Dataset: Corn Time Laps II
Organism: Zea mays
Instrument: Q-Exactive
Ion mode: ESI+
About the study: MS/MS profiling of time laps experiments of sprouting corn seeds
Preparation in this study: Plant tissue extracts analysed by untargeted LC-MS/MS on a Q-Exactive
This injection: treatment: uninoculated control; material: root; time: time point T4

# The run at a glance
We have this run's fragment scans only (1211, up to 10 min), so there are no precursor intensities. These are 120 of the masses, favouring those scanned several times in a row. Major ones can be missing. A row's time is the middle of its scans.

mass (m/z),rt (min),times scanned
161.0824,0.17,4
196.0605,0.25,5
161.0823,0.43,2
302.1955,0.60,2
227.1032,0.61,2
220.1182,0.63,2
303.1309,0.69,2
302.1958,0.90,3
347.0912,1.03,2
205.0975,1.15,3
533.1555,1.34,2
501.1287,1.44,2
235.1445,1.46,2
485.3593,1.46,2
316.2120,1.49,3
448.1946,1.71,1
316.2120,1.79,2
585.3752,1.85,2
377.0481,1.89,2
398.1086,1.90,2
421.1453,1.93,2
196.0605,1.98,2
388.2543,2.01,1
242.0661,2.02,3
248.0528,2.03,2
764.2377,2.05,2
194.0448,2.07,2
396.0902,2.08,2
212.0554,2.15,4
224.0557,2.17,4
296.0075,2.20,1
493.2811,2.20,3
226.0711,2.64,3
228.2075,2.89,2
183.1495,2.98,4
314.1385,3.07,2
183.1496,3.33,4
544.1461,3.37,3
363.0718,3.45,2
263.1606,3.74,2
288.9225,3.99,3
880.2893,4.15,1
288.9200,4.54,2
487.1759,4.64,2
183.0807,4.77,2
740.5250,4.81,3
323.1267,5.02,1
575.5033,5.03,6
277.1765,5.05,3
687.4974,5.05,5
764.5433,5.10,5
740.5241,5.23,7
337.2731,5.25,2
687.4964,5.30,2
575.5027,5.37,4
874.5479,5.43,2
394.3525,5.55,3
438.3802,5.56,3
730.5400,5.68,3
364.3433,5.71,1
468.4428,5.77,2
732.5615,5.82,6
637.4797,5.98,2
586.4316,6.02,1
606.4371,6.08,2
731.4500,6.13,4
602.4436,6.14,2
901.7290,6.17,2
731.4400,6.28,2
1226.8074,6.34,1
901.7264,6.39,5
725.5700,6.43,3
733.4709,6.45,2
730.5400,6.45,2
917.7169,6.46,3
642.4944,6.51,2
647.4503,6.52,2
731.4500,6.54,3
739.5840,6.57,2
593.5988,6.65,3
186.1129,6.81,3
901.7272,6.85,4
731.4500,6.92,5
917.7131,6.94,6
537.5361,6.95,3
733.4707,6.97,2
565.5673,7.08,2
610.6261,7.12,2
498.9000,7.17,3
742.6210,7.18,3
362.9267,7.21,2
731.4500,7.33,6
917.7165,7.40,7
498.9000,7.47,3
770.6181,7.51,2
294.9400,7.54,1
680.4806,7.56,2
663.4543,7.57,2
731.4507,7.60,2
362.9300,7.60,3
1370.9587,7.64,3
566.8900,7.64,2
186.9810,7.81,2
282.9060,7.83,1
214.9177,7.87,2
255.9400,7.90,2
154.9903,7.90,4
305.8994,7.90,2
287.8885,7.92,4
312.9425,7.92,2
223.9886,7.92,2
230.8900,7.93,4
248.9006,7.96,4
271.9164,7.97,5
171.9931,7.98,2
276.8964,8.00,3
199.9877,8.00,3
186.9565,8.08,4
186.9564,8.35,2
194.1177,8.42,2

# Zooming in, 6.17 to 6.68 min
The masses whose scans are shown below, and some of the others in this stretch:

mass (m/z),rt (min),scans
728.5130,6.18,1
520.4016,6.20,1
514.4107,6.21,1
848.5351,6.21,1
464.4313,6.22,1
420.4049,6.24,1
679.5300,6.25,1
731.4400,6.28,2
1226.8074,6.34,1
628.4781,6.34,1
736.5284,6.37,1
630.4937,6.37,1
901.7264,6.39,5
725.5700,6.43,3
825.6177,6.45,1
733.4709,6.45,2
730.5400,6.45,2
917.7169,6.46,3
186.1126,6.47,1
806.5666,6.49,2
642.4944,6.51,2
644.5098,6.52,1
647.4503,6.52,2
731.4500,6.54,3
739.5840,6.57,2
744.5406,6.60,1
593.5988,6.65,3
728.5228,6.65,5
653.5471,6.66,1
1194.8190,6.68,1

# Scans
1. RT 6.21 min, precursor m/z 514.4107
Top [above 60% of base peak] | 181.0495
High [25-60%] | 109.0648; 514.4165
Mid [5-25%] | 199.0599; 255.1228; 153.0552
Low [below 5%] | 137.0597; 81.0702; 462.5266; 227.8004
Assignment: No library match. Formula: undetermined. Small ions: 153.0552 C8H9O3+, 109.0648 C7H9O+.

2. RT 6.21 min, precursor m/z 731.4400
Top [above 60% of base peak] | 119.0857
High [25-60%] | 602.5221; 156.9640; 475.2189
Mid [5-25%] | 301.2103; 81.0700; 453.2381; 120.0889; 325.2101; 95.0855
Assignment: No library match. Formula: undetermined. Small ions: 119.0857 C9H11+, 95.0855 C7H11+, 81.0700 C6H9+.

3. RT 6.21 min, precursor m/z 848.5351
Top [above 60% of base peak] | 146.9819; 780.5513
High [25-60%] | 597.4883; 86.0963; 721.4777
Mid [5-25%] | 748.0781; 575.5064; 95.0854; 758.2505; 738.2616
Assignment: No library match. Formula: undetermined. Small ions: 95.0854 C7H11+, 86.0963 C5H12N+. Possible markers: 86.0963 (leucine or isoleucine immonium).

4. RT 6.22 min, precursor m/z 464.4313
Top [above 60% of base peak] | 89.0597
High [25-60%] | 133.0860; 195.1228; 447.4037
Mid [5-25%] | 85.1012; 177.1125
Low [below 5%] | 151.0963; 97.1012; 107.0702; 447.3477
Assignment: [M+NH4]+ of C26H54O5; a weak lead is 2-[2-[2-(2-octadecoxyethoxy)ethoxy]ethoxy]ethanol, CCCCCCCCCCCCCCCCCCOCCOCCOCCOCCO or something close to it. Class: Organooxygen compounds.
Peak assignments: 447.4037 C26H55O5+ loss of NH3; 195.1228 C8H19O5+; 151.0963 C6H15O4+; 97.1012 C7H13+; 85.1012 C6H13+

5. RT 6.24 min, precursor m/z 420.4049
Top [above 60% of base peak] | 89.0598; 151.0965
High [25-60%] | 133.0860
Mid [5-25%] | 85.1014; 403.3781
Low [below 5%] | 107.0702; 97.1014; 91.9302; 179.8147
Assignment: [M+NH4]+ of C24H50O4; a weak lead is 2-[2-(2-octadecoxyethoxy)ethoxy]ethanol, CCCCCCCCCCCCCCCCCCOCCOCCOCCO or something close to it.
Peak assignments: 403.3781 C24H51O4+ loss of NH3; 151.0965 C6H15O4+; 85.1014 C6H13+

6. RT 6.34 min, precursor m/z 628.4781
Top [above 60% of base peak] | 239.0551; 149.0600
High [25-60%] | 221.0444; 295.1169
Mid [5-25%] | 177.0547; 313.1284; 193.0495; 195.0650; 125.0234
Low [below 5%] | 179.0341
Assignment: Ion formula probably C35H66NO8+.
Peak assignments: 313.1284 C15H21O7+; 295.1169 C15H19O6+; 239.0551 C11H11O6+; 221.0444 C11H9O5+; 195.0650 C10H11O4+; 193.0495 C10H9O4+; 179.0341 C9H7O4+; 177.0547 C10H9O3+; 149.0600 C9H9O2+; 125.0234 C6H5O3+

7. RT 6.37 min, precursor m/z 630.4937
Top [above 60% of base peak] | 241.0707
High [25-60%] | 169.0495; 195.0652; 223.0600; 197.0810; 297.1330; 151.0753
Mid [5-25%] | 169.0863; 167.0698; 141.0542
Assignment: Ion C35H68NO8+, likely [M+NH4]+ of C35H64O8; structure open.
Peak assignments: 297.1330 C15H21O6+; 241.0707 C11H13O6+; 223.0600 C11H11O5+; 197.0810 C10H13O4+; 195.0652 C10H11O4+; 169.0863 C9H13O3+; 169.0495 C8H9O4+; 167.0698 C9H11O3+; 151.0753 C9H11O2+; 141.0542 C7H9O3+

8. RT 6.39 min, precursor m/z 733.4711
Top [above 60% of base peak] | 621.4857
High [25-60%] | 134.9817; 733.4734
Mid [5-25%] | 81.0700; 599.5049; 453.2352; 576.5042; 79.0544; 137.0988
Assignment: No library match. Formula: undetermined. Small ions: 81.0700 C6H9+, 79.0544 C6H7+.

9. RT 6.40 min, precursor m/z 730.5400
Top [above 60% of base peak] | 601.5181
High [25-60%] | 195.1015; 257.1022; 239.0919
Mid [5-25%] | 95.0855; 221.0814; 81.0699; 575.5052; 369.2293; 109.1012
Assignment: Ion formula probably C40H77NO8P+. A better scan would help confirm this.
Peak assignments: 601.5181 C39H69O4+; 575.5052 C37H67O4+; 239.0919 C12H15O5+; 221.0814 C12H13O4+; 195.1015 C11H15O3+; 109.1012 C8H13+; 95.0855 C7H11+; 81.0699 C6H9+

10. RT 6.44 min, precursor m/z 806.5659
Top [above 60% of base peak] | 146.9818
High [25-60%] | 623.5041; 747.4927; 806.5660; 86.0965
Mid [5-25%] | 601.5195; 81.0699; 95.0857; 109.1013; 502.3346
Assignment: Ion formula probably C44H82NNaO8P+. Class: Glycerophospholipids.
Peak assignments: 806.5660 C44H82NNaO8P+ (precursor); 747.4927 C41H73NaO8P+ loss of C3H9N; 146.9818 C2H5NaO4P+; 109.1013 C8H13+; 95.0857 C7H11+; 86.0965 C5H12N+; 81.0699 C6H9+

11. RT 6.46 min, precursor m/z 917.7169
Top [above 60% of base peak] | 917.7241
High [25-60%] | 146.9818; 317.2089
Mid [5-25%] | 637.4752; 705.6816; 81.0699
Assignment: Ion formula probably C57H98NaO7+. A better scan would help confirm this.

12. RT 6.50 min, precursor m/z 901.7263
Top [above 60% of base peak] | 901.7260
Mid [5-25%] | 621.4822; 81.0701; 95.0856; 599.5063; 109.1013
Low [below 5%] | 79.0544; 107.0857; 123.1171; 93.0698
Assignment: Ion formula probably C57H98NaO6+.
Peak assignments: 901.7260 C57H98NaO6+ (precursor); 621.4822 C39H66NaO4+; 599.5063 C39H67O4+; 123.1171 C9H15+; 109.1013 C8H13+; 107.0857 C8H11+; 95.0856 C7H11+; 93.0698 C7H9+; 81.0701 C6H9+; 79.0544 C6H7+

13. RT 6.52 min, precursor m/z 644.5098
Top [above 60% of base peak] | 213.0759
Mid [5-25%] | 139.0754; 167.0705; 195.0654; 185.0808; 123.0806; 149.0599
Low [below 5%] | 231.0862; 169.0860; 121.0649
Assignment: Ion C36H70NO8+, likely [M+NH4]+ of C36H66O8; structure open.
Peak assignments: 231.0862 C10H15O6+; 213.0759 C10H13O5+; 195.0654 C10H11O4+; 185.0808 C9H13O4+; 169.0860 C9H13O3+; 167.0705 C9H11O3+; 149.0599 C9H9O2+; 139.0754 C8H11O2+; 123.0806 C8H11O+

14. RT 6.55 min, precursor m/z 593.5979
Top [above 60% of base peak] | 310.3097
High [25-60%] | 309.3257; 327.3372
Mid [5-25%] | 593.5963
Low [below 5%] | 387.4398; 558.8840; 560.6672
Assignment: [M+H]+ of C38H76N2O2; probably CCCCCCCCCCCCCCCCCC(=O)NCCNC(=O)CCCCCCCCCCCCCCCCC or a near isomer.
Peak assignments: 593.5963 C38H77N2O2+ (precursor); 327.3372 C20H43N2O+; 310.3097 C20H40NO+; 309.3257 C20H41N2+

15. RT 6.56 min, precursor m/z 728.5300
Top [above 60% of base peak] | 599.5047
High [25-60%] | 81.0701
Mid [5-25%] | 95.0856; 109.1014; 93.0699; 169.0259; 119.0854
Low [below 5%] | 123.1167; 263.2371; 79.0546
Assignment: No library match. Tentative formulas, best first: C40H74NO10+, score 0.70. Assuming C40H74NO10+: fragments: 599.5047 C39H67O4+, 263.2371 C18H31O+, 123.1167 C9H15+, 119.0854 C9H11+, 109.1014 C8H13+, 95.0856 C7H11+, 93.0699 C7H9+, 81.0701 C6H9+, 79.0546 C6H7+.

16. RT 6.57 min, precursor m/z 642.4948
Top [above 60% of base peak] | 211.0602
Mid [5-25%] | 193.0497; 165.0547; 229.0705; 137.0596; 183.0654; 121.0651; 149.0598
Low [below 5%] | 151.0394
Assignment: [M+NH4]+ of C36H64O8; a weak lead is 4,6-bis(tridecoxycarbonyl)cyclohexane-1,3-dicarboxylic acid, CCCCCCCCCCCCCOC(=O)C1CC(C(=O)OCCCCCCCCCCCCC)C(C(=O)O)CC1C(=O)O or something close to it.
Peak assignments: 229.0705 C10H13O6+; 211.0602 C10H11O5+; 193.0497 C10H9O4+; 183.0654 C9H11O4+; 165.0547 C9H9O3+; 149.0598 C9H9O2+; 137.0596 C8H9O2+; 121.0651 C8H9O+

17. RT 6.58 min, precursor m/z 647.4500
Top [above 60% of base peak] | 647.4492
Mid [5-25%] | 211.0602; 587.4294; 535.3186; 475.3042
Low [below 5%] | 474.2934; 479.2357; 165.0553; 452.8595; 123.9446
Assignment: Appears at about the same time as scan 16, and the two masses fit one molecule, C36H64O8, as [M+NH4]+ there and [M+Na]+ here. That would make the ion C36H64NaO8+.
Peak assignments: 647.4492 C36H64NaO8+ (precursor); 587.4294 C34H60NaO6+ loss of C2H4O2; 475.3042 C26H44NaO6+; 474.2934 C26H43NaO6+•; 211.0602 C10H11O5+; 165.0553 C9H9O3+

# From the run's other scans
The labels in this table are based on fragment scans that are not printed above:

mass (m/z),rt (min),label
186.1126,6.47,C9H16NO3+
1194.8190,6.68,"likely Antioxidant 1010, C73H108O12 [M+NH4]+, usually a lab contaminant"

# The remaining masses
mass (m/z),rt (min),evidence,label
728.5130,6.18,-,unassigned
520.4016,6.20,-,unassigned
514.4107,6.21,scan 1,unassigned
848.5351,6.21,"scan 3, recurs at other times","unassigned (perhaps background, or a peak's tail)"
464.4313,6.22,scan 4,"tentatively 2-[2-[2-(2-octadecoxyethoxy)ethoxy]ethoxy]ethanol or an isomer, C26H54O5 [M+NH4]+, usually a lab contaminant"
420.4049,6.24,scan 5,"tentatively 2-[2-(2-octadecoxyethoxy)ethoxy]ethanol or an isomer, C24H50O4 [M+NH4]+, usually a lab contaminant"
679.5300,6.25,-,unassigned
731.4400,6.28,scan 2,unassigned
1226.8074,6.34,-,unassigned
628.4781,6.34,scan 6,tentatively C35H66NO8+
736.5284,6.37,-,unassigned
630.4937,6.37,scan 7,probably C35H64O8 [M+NH4]+
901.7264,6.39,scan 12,tentatively C57H98NaO6+
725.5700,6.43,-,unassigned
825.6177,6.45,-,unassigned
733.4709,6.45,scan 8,unassigned
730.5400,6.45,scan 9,tentatively C40H77NO8P+
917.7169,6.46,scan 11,tentatively C57H98NaO7+
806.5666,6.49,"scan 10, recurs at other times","tentatively C44H82NNaO8P+ (perhaps background, or a peak's tail)"
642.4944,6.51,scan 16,"tentatively 4,6-bis(tridecoxycarbonyl)cyclohexane-1,3-dicarboxylic acid or an isomer, C36H64O8 [M+NH4]+, usually a lab contaminant"
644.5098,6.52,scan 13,probably C36H66O8 [M+NH4]+
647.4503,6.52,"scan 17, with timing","probably [M+Na]+ of the molecule that gives 642.4944 (C36H64O8), usually a lab contaminant"
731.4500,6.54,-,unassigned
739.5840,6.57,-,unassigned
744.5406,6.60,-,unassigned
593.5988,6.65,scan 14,"likely CCCCCCCCCCCCCCCCCC(=O)NCCNC(=O)CCCCCCCCCCCCCCCCC or an isomer, C38H76N2O2 [M+H]+, usually a lab contaminant"
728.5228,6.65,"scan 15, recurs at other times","unassigned (perhaps background, or a peak's tail)"
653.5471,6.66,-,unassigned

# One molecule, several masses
- At 6.51 min, 2 masses probably come from one molecule, tentatively 4,6-bis(tridecoxycarbonyl)cyclohexane-1,3-dicarboxylic acid or an isomer (C36H64O8), usually a lab contaminant: 642.4944 [M+NH4]+ and 647.4503 [M+Na]+.